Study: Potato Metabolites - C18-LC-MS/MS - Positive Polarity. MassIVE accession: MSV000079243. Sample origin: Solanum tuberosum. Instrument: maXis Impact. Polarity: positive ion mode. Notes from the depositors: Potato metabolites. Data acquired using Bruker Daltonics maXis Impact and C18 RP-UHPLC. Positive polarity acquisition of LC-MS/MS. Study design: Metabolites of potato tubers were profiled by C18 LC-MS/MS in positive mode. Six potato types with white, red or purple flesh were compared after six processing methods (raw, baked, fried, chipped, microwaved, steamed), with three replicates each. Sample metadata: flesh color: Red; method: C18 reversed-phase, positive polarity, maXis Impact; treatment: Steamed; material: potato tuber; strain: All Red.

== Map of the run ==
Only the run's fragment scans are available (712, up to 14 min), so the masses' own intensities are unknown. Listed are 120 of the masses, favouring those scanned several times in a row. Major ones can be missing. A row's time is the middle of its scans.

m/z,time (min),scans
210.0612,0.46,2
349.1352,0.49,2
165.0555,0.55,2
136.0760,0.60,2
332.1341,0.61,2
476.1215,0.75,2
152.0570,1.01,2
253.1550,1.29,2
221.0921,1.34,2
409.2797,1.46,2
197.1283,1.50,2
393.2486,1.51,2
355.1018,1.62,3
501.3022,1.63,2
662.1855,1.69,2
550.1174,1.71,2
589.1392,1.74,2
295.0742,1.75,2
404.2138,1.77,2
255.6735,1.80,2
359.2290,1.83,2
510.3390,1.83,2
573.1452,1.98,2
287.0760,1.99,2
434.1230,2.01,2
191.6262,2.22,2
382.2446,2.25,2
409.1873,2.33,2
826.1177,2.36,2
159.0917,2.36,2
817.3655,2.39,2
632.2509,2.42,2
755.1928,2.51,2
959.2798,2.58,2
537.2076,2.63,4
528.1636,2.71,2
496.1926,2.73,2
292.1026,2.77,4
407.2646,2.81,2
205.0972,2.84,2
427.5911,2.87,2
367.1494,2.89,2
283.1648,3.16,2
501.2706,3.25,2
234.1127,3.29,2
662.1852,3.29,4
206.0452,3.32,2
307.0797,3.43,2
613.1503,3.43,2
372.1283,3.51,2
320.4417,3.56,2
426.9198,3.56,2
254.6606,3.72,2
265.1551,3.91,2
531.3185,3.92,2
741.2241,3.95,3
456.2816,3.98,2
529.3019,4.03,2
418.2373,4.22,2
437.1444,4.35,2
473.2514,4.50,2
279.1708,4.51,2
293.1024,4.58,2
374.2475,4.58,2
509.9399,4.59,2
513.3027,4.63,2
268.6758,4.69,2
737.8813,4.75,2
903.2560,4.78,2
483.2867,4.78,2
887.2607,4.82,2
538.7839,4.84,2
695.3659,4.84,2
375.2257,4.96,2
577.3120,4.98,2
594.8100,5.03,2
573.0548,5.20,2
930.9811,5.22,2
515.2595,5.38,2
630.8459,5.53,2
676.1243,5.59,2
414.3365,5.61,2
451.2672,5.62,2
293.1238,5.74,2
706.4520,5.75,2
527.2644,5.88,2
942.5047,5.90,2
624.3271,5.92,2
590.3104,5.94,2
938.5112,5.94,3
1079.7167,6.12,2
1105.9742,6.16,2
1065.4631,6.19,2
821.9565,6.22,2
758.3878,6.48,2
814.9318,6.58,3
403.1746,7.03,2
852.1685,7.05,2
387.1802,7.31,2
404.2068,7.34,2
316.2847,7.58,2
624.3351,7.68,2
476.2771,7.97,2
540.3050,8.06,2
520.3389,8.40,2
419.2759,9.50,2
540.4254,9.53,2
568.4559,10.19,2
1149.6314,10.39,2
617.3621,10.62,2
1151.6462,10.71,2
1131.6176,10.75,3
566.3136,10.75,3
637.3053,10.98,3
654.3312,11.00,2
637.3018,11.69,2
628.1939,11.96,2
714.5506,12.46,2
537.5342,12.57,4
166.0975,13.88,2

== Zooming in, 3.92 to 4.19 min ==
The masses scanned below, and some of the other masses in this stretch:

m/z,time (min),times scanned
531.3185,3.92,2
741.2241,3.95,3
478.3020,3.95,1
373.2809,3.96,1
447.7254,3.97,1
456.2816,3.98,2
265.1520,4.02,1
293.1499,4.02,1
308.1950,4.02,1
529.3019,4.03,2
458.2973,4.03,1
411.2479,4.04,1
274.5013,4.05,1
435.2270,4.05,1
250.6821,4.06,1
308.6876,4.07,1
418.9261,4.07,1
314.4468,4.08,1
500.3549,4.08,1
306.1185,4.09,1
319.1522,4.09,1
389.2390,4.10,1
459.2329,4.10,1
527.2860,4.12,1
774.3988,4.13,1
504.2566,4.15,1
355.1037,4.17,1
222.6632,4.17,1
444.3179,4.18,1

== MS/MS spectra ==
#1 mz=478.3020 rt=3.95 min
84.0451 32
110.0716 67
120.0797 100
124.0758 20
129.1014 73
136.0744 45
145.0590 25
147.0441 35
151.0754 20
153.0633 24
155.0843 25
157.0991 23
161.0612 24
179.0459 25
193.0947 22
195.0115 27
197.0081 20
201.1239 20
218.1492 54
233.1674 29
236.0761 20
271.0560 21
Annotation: Low-mass fragments fit 84.0451 C4H6NO+. No confident formula. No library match.

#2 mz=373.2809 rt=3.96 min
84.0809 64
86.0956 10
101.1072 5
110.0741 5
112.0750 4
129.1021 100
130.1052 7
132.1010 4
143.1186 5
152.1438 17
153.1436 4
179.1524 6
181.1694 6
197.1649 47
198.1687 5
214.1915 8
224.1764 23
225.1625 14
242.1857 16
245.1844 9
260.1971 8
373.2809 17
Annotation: Tentatively Leu-Lys-Leu, CC(C)CC(N)C(=O)NC(CCCCN)C(=O)NC(CC(C)C)C(=O)O or a related isomer (C18H36N4O4, [M+H]+). (p = 0.52).
Annotated peaks: 84.0809: C5H10N+; 86.0956: C5H12N+; 101.1072: C5H13N2+; 112.0750: C6H10NO+; 132.1010: C6H14NO2+; 143.1186: C7H15N2O+; 152.1438: C10H18N+; 181.1694: C11H21N2+; 197.1649: C11H21N2O+; 214.1915: C11H24N3O+; 224.1764: C12H22N3O+; 242.1857: C12H24N3O2+; 245.1844: C12H25N2O3+; 260.1971: C12H26N3O3+; 373.2809: C18H37N4O4+ (precursor)

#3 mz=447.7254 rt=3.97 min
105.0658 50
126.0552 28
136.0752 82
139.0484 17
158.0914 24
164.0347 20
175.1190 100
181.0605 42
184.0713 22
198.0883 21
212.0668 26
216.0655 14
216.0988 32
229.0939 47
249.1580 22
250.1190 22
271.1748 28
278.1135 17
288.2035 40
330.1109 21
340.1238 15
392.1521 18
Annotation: No confident formula. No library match.

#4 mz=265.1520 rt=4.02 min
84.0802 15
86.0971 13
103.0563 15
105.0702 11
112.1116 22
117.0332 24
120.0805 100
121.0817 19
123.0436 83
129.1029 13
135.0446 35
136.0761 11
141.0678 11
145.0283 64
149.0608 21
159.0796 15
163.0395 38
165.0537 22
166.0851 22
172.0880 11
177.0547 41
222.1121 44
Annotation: Low-mass fragments fit 112.1116 C7H14N+, 86.0971 C5H12N+, 84.0802 C5H10N+. No confident formula. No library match.

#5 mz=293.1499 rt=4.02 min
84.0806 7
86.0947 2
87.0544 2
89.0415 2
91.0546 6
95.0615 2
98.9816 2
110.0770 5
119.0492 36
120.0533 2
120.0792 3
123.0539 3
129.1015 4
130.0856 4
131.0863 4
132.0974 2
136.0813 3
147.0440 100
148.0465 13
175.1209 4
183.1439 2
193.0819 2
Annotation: Ion C15H21N2O4+, likely [M+H]+ of C15H20N2O4; structure open. (p = 0.94). Class: Cinnamic acids and derivatives.
Annotated peaks: 84.0806: C5H10N+; 91.0546: C7H7+; 119.0492: C8H7O+; 147.0440: C9H7O2+
Ranked candidates for C15H20N2O4 [M+H]+: NC(CCCCNC(=O)C=Cc1ccc(O)cc1)C(=O)O (in silico) (14%); other (86%)

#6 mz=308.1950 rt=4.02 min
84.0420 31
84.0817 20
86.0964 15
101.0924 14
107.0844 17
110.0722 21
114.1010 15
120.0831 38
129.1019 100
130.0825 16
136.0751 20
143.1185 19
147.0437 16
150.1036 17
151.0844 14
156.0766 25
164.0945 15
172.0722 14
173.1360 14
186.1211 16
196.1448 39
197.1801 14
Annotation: Low-mass fragments fit 143.1185 C7H15N2O+, 86.0964 C5H12N+, 84.0817 C5H10N+. No confident formula. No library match.

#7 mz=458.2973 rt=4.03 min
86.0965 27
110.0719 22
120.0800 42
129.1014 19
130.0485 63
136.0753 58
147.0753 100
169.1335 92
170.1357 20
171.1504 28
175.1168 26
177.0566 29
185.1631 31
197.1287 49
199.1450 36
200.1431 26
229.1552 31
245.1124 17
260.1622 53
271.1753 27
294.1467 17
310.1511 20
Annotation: Low-mass fragments fit 171.1504 C9H19N2O+, 147.0753 C5H11N2O3+, 86.0965 C5H12N+. No confident formula. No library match.

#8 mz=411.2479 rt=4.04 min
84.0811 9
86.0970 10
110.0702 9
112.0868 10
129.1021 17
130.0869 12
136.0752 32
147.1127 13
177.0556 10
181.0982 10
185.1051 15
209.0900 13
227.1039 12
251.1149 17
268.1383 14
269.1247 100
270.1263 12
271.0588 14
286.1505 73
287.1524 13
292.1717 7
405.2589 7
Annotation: Low-mass fragments fit 130.0869 C6H12NO2+, 86.0970 C5H12N+, 84.0811 C5H10N+. No confident formula. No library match.

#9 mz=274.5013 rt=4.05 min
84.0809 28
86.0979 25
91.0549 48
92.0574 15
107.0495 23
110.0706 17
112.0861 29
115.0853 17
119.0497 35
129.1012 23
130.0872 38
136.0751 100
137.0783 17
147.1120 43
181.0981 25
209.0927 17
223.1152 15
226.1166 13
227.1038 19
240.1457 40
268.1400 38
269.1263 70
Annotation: No confident formula. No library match.

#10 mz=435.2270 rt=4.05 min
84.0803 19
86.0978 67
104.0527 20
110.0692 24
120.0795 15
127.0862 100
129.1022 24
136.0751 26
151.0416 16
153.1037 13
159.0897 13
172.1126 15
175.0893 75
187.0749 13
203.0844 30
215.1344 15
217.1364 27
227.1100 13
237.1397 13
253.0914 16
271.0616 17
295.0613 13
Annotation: Ion C18H35N4O6S+, likely [M+H]+ of C18H34N4O6S; structure open. A better scan would help confirm this. (p = 0.72).
Annotated peaks: 84.0803: C5H10N+; 104.0527: C4H10NS+; 127.0862: C6H11N2O+; 136.0751: C8H10NO+; 172.1126: C12H14N+; 175.0893: C7H15N2OS+; 187.0749: C12H11O2+; 217.1364: C10H21N2OS+; 227.1100: C12H19O2S+

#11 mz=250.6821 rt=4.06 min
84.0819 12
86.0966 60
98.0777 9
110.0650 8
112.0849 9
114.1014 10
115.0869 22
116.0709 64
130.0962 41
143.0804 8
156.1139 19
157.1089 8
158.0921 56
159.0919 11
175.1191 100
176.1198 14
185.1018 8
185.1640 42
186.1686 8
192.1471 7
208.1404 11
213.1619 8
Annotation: No confident formula. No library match.

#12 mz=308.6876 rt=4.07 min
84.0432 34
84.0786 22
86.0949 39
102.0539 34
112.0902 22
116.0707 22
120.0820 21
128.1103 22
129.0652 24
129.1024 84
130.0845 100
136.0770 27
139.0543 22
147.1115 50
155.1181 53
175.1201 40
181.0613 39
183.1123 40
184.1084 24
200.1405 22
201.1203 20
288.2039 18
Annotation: Low-mass fragments fit 102.0539 C4H8NO2+. No confident formula. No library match.

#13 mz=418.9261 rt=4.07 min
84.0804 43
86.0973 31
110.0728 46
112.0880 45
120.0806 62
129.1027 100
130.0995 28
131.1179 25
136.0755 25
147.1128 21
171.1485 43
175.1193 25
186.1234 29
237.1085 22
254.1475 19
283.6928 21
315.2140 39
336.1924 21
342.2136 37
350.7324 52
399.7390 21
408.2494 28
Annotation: Low-mass fragments fit 86.0973 C5H12N+, 84.0804 C5H10N+. No confident formula. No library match.

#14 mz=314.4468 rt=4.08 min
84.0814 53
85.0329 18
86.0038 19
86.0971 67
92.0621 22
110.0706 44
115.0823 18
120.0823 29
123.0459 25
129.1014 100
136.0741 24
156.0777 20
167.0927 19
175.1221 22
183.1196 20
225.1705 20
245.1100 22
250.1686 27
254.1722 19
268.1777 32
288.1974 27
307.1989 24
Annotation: Low-mass fragments fit 86.0971 C5H12N+, 84.0814 C5H10N+. No confident formula. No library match.

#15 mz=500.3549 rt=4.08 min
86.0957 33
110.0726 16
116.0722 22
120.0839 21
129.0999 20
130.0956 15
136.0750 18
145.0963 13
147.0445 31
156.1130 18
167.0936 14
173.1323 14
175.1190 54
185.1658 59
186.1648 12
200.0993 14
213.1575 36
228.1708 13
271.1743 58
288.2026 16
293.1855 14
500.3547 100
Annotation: Best ion formula, uncertain: C23H46N7O5+. (p = 0.77).
Annotated peaks: 86.0957: C5H12N+; 136.0750: C8H10NO+; 145.0963: C6H13N2O2+; 147.0445: C9H7O2+; 156.1130: C7H14N3O+; 167.0936: C7H11N4O+; 173.1323: C13H17+; 175.1190: C6H15N4O2+; 185.1658: C10H21N2O+; 228.1708: C11H22N3O2+; 288.2026: C12H26N5O3+; 293.1855: C16H25N2O3+; 500.3547: C23H46N7O5+ (precursor)

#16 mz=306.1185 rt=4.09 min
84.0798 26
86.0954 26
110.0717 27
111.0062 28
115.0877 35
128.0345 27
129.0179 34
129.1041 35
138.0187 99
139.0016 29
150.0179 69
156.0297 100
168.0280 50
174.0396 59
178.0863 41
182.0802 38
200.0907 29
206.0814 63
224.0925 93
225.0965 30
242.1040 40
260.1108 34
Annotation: The ion is C12H20NO8+. (p = 0.99).
Annotated peaks: 84.0798: C5H10N+; 86.0954: C5H12N+; 128.0345: C5H6NO3+; 129.0179: C5H5O4+; 138.0187: C6H4NO3+; 150.0179: C7H4NO3+; 156.0297: C6H6NO4+; 168.0280: C7H6NO4+; 174.0396: C6H8NO5+; 178.0863: C10H12NO2+; 182.0802: C9H12NO3+; 200.0907: C9H14NO4+; 206.0814: C11H12NO3+; 224.0925: C11H14NO4+; 242.1040: C11H16NO5+ loss of CH2O2 + H2O; 260.1108: C11H18NO6+ loss of CH2O2

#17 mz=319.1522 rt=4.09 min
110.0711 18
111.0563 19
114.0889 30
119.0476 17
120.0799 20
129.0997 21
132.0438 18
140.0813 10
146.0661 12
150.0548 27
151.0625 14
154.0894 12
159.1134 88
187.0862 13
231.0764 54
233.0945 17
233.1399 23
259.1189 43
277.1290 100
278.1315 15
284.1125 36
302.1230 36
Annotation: Best ion formula, uncertain: C14H19N6O3+. (p = 0.74).
Annotated peaks: 110.0711: C5H8N3+; 111.0563: C5H7N2O+; 119.0476: C6H5N3+•; 132.0438: C8H6NO+; 140.0813: C6H10N3O+; 150.0548: C8H8NO2+; 159.1134: C7H15N2O2+; 187.0862: C11H11N2O+; 231.0764: C12H11N2O3+ loss of C2H8N4; 233.1399: C12H17N4O+ loss of C2H2N2O2; 259.1189: C13H15N4O2+ loss of CH4N2O; 277.1290: C13H17N4O3+ loss of CH2N2; 284.1125: C14H14N5O2+ loss of H2O + NH3; 302.1230: C14H16N5O3+ loss of NH3

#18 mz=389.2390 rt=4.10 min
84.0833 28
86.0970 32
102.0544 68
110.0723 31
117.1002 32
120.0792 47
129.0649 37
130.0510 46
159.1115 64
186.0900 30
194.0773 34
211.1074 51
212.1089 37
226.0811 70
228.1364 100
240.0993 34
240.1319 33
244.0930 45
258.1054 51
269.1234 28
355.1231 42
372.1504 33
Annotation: Low-mass fragments fit 102.0544 C4H8NO2+, 86.0970 C5H12N+. No confident formula. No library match.

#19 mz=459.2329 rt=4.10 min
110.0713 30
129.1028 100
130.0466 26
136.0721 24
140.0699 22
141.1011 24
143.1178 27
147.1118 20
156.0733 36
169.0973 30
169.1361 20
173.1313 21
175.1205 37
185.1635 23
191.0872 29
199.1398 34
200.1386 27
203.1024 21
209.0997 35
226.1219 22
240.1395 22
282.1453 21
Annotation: Low-mass fragments fit 147.1118 C6H15N2O2+. No confident formula. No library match.

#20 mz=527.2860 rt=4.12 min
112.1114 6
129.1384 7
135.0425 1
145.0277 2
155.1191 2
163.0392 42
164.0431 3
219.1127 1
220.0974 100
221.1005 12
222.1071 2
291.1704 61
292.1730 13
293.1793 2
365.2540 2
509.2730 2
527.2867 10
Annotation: [M+H]+ of C28H38N4O6; best candidate, uncertain: O=C(C=Cc1ccc(O)c(O)c1)NCCCNCCCCNCCCNC(=O)C=Cc1ccc(O)c(O)c1. (p = 0.64).
Annotated peaks: 112.1114: C7H14N+; 129.1384: C7H17N2+; 163.0392: C9H7O3+; 220.0974: C12H14NO3+; 291.1704: C16H23N2O3+; 527.2867: C28H39N4O6+ (precursor)
Ranked candidates for C28H38N4O6 [M+H]+: O=C(C=Cc1ccc(O)c(O)c1)NCCCNCCCCNCCCNC(=O)C=Cc1ccc(O)c(O)c1 (64%); NCCCNCCCCN(CCCNC(=O)C=Cc1ccc(O)c(O)c1)C(=O)C=Cc1ccc(O)c(O)c1 (4%); NCCCN(CCCCN(CCCN)C(=O)C=Cc1ccc(O)c(O)c1)C(=O)C=Cc1ccc(O)c(O)c1 (4%); other (28%)

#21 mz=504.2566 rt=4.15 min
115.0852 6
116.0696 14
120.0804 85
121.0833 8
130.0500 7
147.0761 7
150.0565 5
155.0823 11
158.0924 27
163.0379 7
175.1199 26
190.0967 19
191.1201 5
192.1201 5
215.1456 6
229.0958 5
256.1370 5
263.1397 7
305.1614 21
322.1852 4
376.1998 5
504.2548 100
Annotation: Ion C23H34N7O6+, likely [M+H]+ of C23H33N7O6; structure open. (p = 0.89).
Annotated peaks: 116.0696: C5H10NO2+; 130.0500: C5H8NO3+; 147.0761: C5H11N2O3+; 155.0823: C7H11N2O2+; 158.0924: C6H12N3O2+; 163.0379: C9H7O3+; 190.0967: C10H12N3O+; 263.1397: C14H19N2O3+; 305.1614: C15H21N4O3+; 376.1998: C18H26N5O4+; 504.2548: C23H34N7O6+ (precursor)
Ranked candidates for C23H33N7O6 [M+H]+: CC(NC(=O)C1CCC(=O)N1)C(=O)NC(Cc1ccccc1)C(=O)NC(CCCNC(=N)N)C(=O)O (in silico) (22%); other (78%)

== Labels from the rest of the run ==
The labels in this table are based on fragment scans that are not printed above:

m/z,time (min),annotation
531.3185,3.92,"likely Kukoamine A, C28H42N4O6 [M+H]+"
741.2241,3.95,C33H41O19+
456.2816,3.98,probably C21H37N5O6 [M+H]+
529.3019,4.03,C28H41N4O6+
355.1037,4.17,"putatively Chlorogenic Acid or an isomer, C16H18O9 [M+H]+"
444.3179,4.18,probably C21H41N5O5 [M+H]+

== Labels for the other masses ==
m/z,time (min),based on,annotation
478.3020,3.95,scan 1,not assigned
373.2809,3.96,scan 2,"tentatively Leu-Lys-Leu or an isomer, C18H36N4O4 [M+H]+"
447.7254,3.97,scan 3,not assigned
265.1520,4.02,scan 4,not assigned
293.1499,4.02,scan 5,probably C15H20N2O4 [M+H]+
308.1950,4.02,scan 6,not assigned
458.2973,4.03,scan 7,not assigned
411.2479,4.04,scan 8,not assigned
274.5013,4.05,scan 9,not assigned
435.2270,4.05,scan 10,probably C18H34N4O6S [M+H]+
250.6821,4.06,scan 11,not assigned
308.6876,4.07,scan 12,not assigned
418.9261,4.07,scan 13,not assigned
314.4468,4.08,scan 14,not assigned
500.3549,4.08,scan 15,tentatively C23H46N7O5+
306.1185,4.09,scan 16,C12H20NO8+
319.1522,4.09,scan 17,tentatively C14H19N6O3+
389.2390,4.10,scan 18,not assigned
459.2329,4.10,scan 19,not assigned
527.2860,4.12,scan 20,"tentatively O=C(C=Cc1ccc(O)c(O)c1)NCCCNCCCCNCCCNC(=O)C=Cc1ccc(O)c(O)c1, C28H38N4O6 [M+H]+"
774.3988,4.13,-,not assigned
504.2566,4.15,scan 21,probably C23H33N7O6 [M+H]+
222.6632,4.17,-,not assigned